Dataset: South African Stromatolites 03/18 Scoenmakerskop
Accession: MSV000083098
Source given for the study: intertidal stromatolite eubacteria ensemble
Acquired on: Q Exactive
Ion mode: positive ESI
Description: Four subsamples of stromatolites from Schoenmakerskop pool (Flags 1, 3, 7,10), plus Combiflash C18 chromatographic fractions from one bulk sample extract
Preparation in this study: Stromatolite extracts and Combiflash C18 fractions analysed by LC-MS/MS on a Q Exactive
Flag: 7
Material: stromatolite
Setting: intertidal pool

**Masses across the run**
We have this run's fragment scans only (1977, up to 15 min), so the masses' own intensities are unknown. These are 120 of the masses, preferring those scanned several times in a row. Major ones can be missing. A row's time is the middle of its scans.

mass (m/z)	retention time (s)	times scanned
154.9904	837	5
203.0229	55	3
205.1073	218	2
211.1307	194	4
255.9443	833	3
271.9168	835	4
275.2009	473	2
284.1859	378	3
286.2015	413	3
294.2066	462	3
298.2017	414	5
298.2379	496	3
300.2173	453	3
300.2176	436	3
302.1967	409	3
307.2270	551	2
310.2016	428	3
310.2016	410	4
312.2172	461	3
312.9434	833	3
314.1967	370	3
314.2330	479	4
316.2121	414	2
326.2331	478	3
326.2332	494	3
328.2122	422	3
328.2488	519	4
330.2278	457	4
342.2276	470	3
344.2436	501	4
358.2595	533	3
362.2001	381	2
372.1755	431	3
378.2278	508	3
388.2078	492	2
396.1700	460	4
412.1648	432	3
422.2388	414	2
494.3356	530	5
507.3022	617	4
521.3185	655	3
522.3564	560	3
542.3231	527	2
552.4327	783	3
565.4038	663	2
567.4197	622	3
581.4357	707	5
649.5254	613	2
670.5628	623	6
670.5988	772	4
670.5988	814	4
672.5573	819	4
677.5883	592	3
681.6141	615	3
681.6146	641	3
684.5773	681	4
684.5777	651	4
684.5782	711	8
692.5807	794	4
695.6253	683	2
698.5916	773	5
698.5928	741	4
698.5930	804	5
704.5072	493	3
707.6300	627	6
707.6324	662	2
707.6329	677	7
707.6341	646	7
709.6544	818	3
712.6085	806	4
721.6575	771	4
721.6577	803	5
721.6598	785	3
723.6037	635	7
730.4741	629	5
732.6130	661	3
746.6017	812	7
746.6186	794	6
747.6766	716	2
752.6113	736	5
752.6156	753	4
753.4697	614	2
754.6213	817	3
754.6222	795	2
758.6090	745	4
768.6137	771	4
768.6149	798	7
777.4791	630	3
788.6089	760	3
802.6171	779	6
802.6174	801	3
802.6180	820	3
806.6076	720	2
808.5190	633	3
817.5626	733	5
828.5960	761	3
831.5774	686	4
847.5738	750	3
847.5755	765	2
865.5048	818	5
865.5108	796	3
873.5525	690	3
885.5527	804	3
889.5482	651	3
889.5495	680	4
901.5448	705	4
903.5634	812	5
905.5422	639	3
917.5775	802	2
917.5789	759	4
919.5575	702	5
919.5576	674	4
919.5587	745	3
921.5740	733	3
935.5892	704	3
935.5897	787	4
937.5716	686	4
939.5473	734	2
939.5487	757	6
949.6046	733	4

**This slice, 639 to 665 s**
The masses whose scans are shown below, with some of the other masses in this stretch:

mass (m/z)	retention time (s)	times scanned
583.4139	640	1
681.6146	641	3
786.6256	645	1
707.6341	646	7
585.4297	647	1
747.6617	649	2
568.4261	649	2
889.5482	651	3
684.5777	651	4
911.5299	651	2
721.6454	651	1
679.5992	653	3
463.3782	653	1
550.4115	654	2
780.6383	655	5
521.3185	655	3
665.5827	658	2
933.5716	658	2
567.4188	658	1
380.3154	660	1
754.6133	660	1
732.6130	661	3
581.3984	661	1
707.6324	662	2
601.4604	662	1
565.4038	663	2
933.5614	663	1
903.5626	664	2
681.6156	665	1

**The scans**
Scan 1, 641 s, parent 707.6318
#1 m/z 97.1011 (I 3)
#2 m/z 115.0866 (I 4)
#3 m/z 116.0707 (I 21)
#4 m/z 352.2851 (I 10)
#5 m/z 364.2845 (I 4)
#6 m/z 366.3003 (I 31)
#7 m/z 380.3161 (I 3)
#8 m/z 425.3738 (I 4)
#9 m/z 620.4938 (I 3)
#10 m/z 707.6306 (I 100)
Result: Low-mass fragments fit 116.0707 C5H10NO2+, 115.0866 C5H11N2O+, 97.1011 C7H13+. Ranked ion formulas (unconfirmed): C43H83N2O5+ 0.23. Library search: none.

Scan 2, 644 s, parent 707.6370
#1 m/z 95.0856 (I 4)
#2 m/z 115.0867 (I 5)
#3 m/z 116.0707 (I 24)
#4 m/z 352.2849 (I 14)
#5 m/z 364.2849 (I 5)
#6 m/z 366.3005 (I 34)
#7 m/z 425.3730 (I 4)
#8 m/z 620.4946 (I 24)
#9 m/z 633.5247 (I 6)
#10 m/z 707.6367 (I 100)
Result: Low-mass fragments fit 116.0707 C5H10NO2+, 115.0867 C5H11N2O+, 95.0856 C7H11+. Formula: undetermined. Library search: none.

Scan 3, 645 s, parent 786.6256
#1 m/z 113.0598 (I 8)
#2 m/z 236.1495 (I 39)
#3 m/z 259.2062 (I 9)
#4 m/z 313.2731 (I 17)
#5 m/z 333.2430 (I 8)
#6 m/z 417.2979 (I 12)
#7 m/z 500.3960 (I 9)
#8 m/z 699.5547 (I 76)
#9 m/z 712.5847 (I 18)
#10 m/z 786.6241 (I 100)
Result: [M+H]+ of DGTS 38:5, C48H83NO7 (rule-based lipid annotation). Only the total of carbons and double bonds is known.
Annotated peaks: 786.6241 = C48H84NO7+ (precursor); 699.5547 = C44H75O6+; 500.3960 = C28H54NO6+; 333.2430 = C21H33O3+; 313.2731 = C19H37O3+; 259.2062 = C18H27O+; 236.1495 = C10H22NO5+; 113.0598 = C6H9O2+

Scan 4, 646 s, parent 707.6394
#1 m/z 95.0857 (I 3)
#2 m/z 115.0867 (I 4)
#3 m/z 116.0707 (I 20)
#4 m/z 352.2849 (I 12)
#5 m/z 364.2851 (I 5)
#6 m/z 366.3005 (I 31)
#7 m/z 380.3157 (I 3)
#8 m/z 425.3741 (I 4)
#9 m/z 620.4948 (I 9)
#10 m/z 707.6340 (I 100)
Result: Low-mass fragments fit 116.0707 C5H10NO2+, 115.0867 C5H11N2O+, 95.0857 C7H11+. Formula: undetermined. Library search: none.

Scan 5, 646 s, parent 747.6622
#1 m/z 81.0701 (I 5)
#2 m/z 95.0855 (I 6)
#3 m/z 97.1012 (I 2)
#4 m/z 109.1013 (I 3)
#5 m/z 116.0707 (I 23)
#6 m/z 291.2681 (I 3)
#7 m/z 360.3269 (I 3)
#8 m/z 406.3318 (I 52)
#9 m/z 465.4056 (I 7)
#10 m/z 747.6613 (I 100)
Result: Ranked ion formulas (unconfirmed): C46H87N2O5+ 0.66. Under C46H87N2O5+: fragment formulas: 465.4056 C28H53N2O3+, 406.3318 C25H44NO3+, 360.3269 C24H42NO+, 291.2681 C20H35O+, 116.0707 C5H10NO2+, 109.1013 C8H13+, 97.1012 C7H13+, 95.0855 C7H11+, 81.0701 C6H9+. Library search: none.

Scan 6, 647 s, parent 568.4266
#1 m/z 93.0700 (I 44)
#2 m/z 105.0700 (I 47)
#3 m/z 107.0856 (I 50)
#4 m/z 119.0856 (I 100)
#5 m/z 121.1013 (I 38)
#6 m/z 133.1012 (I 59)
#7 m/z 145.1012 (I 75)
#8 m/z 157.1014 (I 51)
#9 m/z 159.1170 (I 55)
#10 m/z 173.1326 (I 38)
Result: Low-mass fragments fit 173.1326 C13H17+, 159.1170 C12H15+, 157.1014 C12H13+, 145.1012 C11H13+, 133.1012 C10H13+, 121.1013 C9H13+, 119.0856 C9H11+, 107.0856 C8H11+, 105.0700 C8H9+, 93.0700 C7H9+. Ranked ion formulas (unconfirmed): C38H54N3O+ 0.41. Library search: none.

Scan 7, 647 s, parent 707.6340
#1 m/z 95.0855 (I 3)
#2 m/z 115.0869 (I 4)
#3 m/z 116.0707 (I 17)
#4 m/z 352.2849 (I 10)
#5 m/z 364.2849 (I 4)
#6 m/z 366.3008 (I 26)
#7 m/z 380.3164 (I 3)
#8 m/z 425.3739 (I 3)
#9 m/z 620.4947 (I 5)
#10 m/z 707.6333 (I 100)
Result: Low-mass fragments fit 116.0707 C5H10NO2+, 115.0869 C5H11N2O+, 95.0855 C7H11+. Formula: undetermined. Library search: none.

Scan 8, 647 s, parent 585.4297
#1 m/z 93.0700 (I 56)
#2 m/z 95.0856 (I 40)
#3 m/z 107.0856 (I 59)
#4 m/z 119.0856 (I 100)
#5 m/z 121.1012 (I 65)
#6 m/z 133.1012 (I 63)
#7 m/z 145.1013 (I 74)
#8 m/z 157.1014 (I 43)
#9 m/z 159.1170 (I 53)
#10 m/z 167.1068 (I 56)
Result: C40H56O3, [M+H]+: Antheraxanthin or an isomer (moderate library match). CC(C=CC=C(C)C=CC1=C(C)CC(O)CC1(C)C)=CC=CC=C(C)C=CC=C(C)C=CC12OC1(C)CC(O)CC2(C)C.
Annotated peaks: 159.1170 = C12H15+; 157.1014 = C12H13+; 145.1013 = C11H13+; 133.1012 = C10H13+; 121.1012 = C9H13+; 119.0856 = C9H11+; 107.0856 = C8H11+; 95.0856 = C7H11+; 93.0700 = C7H9+

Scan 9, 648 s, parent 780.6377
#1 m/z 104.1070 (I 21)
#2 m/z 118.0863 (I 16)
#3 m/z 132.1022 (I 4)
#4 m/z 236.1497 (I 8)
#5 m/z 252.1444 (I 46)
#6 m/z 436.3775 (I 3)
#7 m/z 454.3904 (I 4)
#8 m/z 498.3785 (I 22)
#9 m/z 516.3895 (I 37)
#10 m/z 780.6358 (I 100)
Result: Ion formula probably C46H86NO8+. Confidence 0.62.
Annotated peaks: 780.6358 = C46H86NO8+ (precursor); 516.3895 = C28H54NO7+; 498.3785 = C28H52NO6+; 454.3904 = C27H52NO4+; 436.3775 = C27H50NO3+; 252.1444 = C10H22NO6+; 236.1497 = C10H22NO5+; 132.1022 = C6H14NO2+; 118.0863 = C5H12NO2+; 104.1070 = C5H14NO+

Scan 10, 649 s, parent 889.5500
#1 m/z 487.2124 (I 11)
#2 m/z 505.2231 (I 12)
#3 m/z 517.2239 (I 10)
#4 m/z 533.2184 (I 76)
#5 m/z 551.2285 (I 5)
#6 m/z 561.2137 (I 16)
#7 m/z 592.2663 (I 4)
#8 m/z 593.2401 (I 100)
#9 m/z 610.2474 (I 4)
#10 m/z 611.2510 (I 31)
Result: Ion C54H73N4O7+, likely [M+H]+ of C54H72N4O7; structure open. Confidence 0.84.
Annotated peaks: 611.2510 = C34H35N4O7+; 593.2401 = C34H33N4O6+; 561.2137 = C33H29N4O5+; 551.2285 = C32H31N4O5+; 533.2184 = C32H29N4O4+

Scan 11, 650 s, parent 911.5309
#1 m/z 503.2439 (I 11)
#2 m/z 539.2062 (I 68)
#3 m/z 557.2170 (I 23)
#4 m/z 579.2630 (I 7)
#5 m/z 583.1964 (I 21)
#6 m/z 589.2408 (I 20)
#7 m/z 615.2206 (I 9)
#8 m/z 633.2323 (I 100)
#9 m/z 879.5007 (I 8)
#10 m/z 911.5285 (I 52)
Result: Comes out with scan 10, and the two masses fit one molecule, C54H72N4O7, as [M+H]+ there and [M+Na]+ here. That would make the ion C54H72N4NaO7+.
Annotated peaks: 911.5285 = C54H72N4NaO7+ (precursor); 879.5007 = C53H68N4NaO6+; 633.2323 = C34H34N4NaO7+; 615.2206 = C34H32N4NaO6+; 589.2408 = C33H34N4NaO5+; 583.1964 = C33H28N4NaO5+

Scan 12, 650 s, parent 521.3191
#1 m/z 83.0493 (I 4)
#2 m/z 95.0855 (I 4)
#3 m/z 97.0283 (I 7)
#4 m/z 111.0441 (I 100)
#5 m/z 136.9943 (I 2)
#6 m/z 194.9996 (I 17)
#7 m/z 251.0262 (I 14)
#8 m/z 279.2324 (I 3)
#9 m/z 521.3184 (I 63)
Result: Low-mass fragments fit 111.0441 C6H7O2+, 97.0283 C5H5O2+. Ranked ion formulas (unconfirmed): C23H45N4O9+ 0.17. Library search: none.

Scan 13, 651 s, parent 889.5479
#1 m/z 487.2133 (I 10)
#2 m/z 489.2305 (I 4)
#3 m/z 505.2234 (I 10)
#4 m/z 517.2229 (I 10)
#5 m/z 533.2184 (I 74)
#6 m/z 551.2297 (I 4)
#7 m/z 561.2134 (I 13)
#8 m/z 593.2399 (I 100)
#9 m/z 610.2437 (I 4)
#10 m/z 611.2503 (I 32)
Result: Ion C54H73N4O7+, likely [M+H]+ of C54H72N4O7; structure open. Confidence 0.84. Class: Tetrapyrroles and derivatives.
Annotated peaks: 611.2503 = C34H35N4O7+; 593.2399 = C34H33N4O6+; 561.2134 = C33H29N4O5+; 551.2297 = C32H31N4O5+; 533.2184 = C32H29N4O4+

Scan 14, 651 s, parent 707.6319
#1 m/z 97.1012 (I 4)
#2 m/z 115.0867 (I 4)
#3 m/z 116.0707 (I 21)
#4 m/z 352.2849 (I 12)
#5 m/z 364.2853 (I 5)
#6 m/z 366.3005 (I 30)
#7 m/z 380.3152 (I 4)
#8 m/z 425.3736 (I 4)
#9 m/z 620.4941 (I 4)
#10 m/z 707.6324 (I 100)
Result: Low-mass fragments fit 116.0707 C5H10NO2+, 115.0867 C5H11N2O+, 97.1012 C7H13+. Ranked ion formulas (unconfirmed): C43H83N2O5+ 0.20. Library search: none.

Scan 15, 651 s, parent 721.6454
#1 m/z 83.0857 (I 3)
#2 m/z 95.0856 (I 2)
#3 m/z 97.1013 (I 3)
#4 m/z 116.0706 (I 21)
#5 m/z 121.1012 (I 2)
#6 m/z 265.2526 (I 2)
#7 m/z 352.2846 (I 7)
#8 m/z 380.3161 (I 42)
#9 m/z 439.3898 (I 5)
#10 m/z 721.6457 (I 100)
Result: Ranked ion formulas (unconfirmed): C44H85N2O5+ 0.67. Under C44H85N2O5+: peaks explained: 439.3898 C26H51N2O3+, 380.3161 C23H42NO3+, 352.2846 C21H38NO3+, 265.2526 C18H33O+, 121.1012 C9H13+, 116.0706 C5H10NO2+, 97.1013 C7H13+, 95.0856 C7H11+, 83.0857 C6H11+. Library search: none.

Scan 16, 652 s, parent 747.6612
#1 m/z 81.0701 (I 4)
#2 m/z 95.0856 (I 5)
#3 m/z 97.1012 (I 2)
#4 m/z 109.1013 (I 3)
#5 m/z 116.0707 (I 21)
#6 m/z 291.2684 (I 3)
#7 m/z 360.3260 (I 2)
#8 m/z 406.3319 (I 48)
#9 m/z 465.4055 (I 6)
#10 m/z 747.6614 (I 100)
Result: Ranked ion formulas (unconfirmed): C46H87N2O5+ 0.59. Under C46H87N2O5+: fragments: 465.4055 C28H53N2O3+, 406.3319 C25H44NO3+, 360.3260 C24H42NO+, 291.2684 C20H35O+, 116.0707 C5H10NO2+, 109.1013 C8H13+, 95.0856 C7H11+, 81.0701 C6H9+. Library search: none.

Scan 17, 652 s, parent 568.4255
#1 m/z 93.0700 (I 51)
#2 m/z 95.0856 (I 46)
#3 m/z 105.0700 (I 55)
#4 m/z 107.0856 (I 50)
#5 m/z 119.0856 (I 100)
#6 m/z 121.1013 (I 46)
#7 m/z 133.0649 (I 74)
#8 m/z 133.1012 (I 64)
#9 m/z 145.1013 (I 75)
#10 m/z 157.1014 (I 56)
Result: Ion formula probably C40H55O2+. The selected precursor is its M+1 isotope peak. Confidence 0.85.

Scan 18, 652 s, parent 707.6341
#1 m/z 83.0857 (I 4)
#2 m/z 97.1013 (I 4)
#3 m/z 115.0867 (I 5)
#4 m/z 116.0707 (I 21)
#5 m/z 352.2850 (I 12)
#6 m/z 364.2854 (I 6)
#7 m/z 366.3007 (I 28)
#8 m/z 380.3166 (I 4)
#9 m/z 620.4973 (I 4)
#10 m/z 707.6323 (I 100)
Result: Low-mass fragments fit 116.0707 C5H10NO2+, 115.0867 C5H11N2O+, 97.1013 C7H13+, 83.0857 C6H11+. Formula: undetermined. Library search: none.

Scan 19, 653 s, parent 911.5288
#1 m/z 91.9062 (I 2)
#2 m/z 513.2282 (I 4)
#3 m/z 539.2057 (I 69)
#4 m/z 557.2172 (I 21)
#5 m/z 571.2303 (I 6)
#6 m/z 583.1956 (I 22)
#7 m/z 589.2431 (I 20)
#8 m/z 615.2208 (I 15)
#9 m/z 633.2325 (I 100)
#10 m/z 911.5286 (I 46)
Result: Appears at about the same time as scan 10, and together they fit one molecule, C54H72N4O7, as [M+H]+ there and [M+Na]+ here. So this ion is probably C54H72N4NaO7+.
Annotated peaks: 911.5286 = C54H72N4NaO7+ (precursor); 633.2325 = C34H34N4NaO7+; 615.2208 = C34H32N4NaO6+; 583.1956 = C33H28N4NaO5+; 571.2303 = C33H32N4NaO4+

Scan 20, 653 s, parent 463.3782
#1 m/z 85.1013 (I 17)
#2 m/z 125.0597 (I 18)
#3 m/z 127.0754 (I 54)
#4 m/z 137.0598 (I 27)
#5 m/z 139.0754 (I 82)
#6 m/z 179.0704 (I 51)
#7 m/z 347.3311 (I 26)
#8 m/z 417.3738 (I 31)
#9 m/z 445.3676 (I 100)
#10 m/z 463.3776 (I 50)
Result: The ion is C29H51O4+. Confidence 0.99.
Annotated peaks: 463.3776 = C29H51O4+ (precursor); 445.3676 = C29H49O3+; 417.3738 = C28H49O2+; 347.3311 = C24H43O+; 179.0704 = C10H11O3+; 139.0754 = C8H11O2+; 137.0598 = C8H9O2+; 127.0754 = C7H11O2+; 125.0597 = C7H9O2+; 85.1013 = C6H13+

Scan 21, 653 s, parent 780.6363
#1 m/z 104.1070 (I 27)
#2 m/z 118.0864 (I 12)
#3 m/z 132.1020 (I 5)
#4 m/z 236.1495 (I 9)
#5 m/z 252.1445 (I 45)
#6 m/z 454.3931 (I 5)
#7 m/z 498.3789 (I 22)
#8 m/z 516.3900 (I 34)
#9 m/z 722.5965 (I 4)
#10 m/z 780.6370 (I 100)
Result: Ion formula probably C46H86NO8+. Confidence 0.62.
Annotated peaks: 780.6370 = C46H86NO8+ (precursor); 516.3900 = C28H54NO7+; 498.3789 = C28H52NO6+; 252.1445 = C10H22NO6+; 236.1495 = C10H22NO5+; 132.1020 = C6H14NO2+; 118.0864 = C5H12NO2+; 104.1070 = C5H14NO+

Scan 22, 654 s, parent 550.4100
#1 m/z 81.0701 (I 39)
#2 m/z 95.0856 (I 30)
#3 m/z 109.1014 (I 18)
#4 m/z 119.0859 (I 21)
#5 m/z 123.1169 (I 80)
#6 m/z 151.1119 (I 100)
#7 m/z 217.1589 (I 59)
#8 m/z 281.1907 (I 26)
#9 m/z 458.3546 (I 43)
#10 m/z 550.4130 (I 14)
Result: Ranked ion formulas (unconfirmed): C32H56NO6+ 0.89. Top candidate: [M+NH4]+ of C32H52O6. Under C32H56NO6+: fragments: 281.1907 C20H25O+, 217.1589 C15H21O+, 151.1119 C10H15O+, 123.1169 C9H15+, 119.0859 C9H11+, 109.1014 C8H13+, 95.0856 C7H11+, 81.0701 C6H9+. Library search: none.

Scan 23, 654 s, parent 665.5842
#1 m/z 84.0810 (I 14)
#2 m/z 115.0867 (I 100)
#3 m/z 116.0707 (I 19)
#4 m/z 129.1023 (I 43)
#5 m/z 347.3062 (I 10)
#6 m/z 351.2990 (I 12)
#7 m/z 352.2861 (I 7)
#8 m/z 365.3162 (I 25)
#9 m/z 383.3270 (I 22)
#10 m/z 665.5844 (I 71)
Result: Ion C40H77N2O5+, likely [M+H]+ of C40H76N2O5; structure open. Confidence 0.97.
Annotated peaks: 665.5844 = C40H77N2O5+ (precursor); 383.3270 = C22H43N2O3+; 365.3162 = C22H41N2O2+; 352.2861 = C21H38NO3+; 347.3062 = C22H39N2O+; 129.1023 = C6H13N2O+; 116.0707 = C5H10NO2+; 115.0867 = C5H11N2O+; 84.0810 = C5H10N+
Chance of each structure for C40H76N2O5 [M+H]+: CCCCCCCCC=CCCCCCCCC(=O)OC(CCCCCCCC)CCCCCCCC(=O)NC(CCCN)C(=O)O (0.07); CCCCCCCCCCCCCC(CC(=O)NC(CCCN)C(=O)O)OC(=O)CCCCCCCCCC1CC1CCCCCC (0.06); CCCCCCCCC=CCCCCCCCC(=O)OC(CCCCCCCCCCCCCC)CC(=O)NC(CCCN)C(=O)O (in silico) (0.06); something else (0.81)

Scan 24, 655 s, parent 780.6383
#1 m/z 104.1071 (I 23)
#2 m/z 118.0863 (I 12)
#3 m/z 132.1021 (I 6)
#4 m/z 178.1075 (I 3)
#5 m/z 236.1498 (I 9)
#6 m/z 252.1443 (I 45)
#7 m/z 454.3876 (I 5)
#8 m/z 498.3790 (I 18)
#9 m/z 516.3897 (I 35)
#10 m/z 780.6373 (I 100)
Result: Low-mass fragments fit 132.1021 C6H14NO2+, 118.0863 C5H12NO2+, 104.1071 C5H14NO+. Formula: undetermined. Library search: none.

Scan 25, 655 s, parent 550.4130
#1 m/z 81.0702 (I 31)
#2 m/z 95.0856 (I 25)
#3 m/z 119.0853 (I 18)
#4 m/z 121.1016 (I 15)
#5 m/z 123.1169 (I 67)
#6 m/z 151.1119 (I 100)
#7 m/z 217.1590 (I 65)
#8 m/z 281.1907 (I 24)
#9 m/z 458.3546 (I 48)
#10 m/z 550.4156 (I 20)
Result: Ion formula probably C40H53O+. The selected precursor is its M+1 isotope peak. Confidence 0.54.

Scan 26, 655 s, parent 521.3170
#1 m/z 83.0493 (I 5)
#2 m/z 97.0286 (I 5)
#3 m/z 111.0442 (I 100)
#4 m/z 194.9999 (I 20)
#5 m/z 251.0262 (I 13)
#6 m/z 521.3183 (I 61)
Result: Low-mass fragments fit 111.0442 C6H7O2+, 97.0286 C5H5O2+, 83.0493 C5H7O+. Formula: undetermined. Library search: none.

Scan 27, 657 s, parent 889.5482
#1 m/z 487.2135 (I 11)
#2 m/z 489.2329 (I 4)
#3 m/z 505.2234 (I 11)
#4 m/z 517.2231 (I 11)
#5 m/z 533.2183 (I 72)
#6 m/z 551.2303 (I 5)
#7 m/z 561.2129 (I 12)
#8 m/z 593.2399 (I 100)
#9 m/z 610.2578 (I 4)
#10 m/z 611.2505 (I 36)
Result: Ion C54H73N4O7+, likely [M+H]+ of C54H72N4O7; structure open. Confidence 0.84.
Annotated peaks: 611.2505 = C34H35N4O7+; 593.2399 = C34H33N4O6+; 561.2129 = C33H29N4O5+; 551.2303 = C32H31N4O5+; 533.2183 = C32H29N4O4+; 489.2329 = C36H29N2+

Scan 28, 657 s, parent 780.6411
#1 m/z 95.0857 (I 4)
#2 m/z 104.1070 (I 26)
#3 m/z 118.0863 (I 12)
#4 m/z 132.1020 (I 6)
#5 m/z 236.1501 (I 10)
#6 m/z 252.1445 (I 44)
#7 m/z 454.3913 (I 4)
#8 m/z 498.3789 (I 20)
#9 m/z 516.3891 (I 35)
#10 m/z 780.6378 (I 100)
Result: Low-mass fragments fit 132.1020 C6H14NO2+, 118.0863 C5H12NO2+, 104.1070 C5H14NO+, 95.0857 C7H11+. Formula: undetermined. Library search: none.

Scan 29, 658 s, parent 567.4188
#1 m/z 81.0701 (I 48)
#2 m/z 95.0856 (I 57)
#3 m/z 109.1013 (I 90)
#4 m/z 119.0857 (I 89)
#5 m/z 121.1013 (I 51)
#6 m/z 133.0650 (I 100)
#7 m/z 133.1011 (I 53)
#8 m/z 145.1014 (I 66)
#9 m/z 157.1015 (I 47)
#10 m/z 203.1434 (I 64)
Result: The ion is C40H55O2+. Confidence 0.94. Class: Prenol lipids.
Annotated peaks: 203.1434 = C14H19O+; 157.1015 = C12H13+; 145.1014 = C11H13+; 133.1011 = C10H13+; 133.0650 = C9H9O+; 121.1013 = C9H13+; 119.0857 = C9H11+; 109.1013 = C8H13+; 95.0856 = C7H11+; 81.0701 = C6H9+

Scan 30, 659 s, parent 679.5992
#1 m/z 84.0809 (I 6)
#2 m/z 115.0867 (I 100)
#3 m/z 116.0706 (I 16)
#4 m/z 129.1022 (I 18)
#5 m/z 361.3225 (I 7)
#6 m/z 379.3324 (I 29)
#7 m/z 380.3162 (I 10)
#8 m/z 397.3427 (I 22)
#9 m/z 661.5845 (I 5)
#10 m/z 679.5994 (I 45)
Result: Ion C41H79N2O5+, likely [M+H]+ of C41H78N2O5; structure open. Confidence 0.98.
Annotated peaks: 679.5994 = C41H79N2O5+ (precursor); 397.3427 = C23H45N2O3+; 380.3162 = C23H42NO3+; 379.3324 = C23H43N2O2+; 361.3225 = C23H41N2O+; 129.1022 = C6H13N2O+; 116.0706 = C5H10NO2+; 115.0867 = C5H11N2O+; 84.0809 = C5H10N+
Chance of each structure for C41H78N2O5 [M+H]+: CCCCCCCCC=CCCCCCCCC(=O)OC(CCCCCCCCCCCCCCC)CC(=O)NC(CCCN)C(=O)O (in silico) (0.10); CCCCCCCCC=CCCCCCCCC(=O)OC(CCCCCCCCC)CCCCCCCC(=O)NC(CCCN)C(=O)O (0.10); something else (0.80)

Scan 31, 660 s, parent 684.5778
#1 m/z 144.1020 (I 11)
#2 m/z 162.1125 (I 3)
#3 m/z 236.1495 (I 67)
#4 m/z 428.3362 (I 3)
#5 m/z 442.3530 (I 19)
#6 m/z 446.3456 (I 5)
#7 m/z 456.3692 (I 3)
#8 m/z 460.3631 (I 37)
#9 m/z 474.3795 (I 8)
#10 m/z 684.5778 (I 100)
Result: DGTS or DGTA betaine lipid; DGTS 30:0; C40H77NO7; [M+H]+.
Annotated peaks: 684.5778 = C40H78NO7+ (precursor); 474.3795 = C26H52NO6+; 460.3631 = C25H50NO6+; 456.3692 = C26H50NO5+; 442.3530 = C25H48NO5+; 236.1495 = C10H22NO5+; 162.1125 = C7H16NO3+; 144.1020 = C7H14NO2+

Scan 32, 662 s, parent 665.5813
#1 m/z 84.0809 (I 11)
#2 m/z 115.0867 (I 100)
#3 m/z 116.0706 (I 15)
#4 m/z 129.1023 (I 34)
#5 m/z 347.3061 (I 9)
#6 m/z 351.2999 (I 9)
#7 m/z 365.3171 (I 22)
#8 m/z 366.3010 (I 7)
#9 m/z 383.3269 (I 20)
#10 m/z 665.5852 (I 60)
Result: Ion C40H77N2O5+, likely [M+H]+ of C40H76N2O5; structure open. Confidence 0.96. Class: Carboxylic acids and derivatives.
Annotated peaks: 665.5852 = C40H77N2O5+ (precursor); 383.3269 = C22H43N2O3+; 366.3010 = C22H40NO3+; 365.3171 = C22H41N2O2+; 351.2999 = C21H39N2O2+; 347.3061 = C22H39N2O+; 129.1023 = C6H13N2O+; 116.0706 = C5H10NO2+; 115.0867 = C5H11N2O+; 84.0809 = C5H10N+
Chance of each structure for C40H76N2O5 [M+H]+: CCCCCCCCC=CCCCCCCCC(=O)OC(CCCCCCCC)CCCCCCCC(=O)NC(CCCN)C(=O)O (0.07); CCCCCCCCCCCCCC(CC(=O)NC(CCCN)C(=O)O)OC(=O)CCCCCCCCCC1CC1CCCCCC (0.06); CCCCCCCCC=CCCCCCCCC(=O)OC(CCCCCCCCCCCCCC)CC(=O)NC(CCCN)C(=O)O (in silico) (0.06); something else (0.81)

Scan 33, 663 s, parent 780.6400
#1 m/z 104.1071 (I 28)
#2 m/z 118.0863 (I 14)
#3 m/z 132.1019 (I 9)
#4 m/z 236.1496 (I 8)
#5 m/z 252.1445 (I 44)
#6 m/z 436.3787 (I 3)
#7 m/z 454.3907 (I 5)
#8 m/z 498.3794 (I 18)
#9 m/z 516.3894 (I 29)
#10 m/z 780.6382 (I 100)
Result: Low-mass fragments fit 132.1019 C6H14NO2+, 118.0863 C5H12NO2+, 104.1071 C5H14NO+. Formula: undetermined. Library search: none.

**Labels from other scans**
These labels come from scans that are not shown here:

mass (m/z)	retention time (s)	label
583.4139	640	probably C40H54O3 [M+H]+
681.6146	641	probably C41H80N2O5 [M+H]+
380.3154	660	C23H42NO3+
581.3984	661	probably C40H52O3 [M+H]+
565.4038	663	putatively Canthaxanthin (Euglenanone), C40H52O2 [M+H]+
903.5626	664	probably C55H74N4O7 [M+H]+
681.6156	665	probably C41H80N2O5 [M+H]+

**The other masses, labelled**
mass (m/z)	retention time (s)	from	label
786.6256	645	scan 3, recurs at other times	DGTS 38:5, C48H83NO7 [M+H]+ (perhaps background, or a peak's tail)
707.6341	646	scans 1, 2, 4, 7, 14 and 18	unknown
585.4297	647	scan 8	tentatively Antheraxanthin or an isomer, C40H56O3 [M+H]+
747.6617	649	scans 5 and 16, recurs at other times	unknown (perhaps background, or a peak's tail)
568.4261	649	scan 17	perhaps an isotope peak of C40H55O2+
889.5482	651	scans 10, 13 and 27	probably C54H72N4O7 [M+H]+
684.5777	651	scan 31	DGTS 30:0, C40H77NO7 [M+H]+
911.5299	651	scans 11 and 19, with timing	probably [M+Na]+ of the molecule that gives 889.5482 (C54H72N4O7)
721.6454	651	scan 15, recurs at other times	unknown (perhaps background, or a peak's tail)
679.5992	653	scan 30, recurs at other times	probably C41H78N2O5 [M+H]+ (perhaps background, or a peak's tail)
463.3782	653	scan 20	C29H51O4+
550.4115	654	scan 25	perhaps an isotope peak of C40H53O+
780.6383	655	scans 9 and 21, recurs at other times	tentatively C46H86NO8+ (perhaps background, or a peak's tail)
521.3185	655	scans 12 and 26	unknown
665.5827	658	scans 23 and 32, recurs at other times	probably C40H76N2O5 [M+H]+ (perhaps background, or a peak's tail)
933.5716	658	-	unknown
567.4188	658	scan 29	C40H55O2+
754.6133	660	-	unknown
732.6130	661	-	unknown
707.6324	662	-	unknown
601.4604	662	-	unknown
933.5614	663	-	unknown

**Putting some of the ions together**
- At 651 s, 2 masses probably come from one molecule, C54H72N4O7: 889.5482 [M+H]+ and 911.5299 [M+Na]+.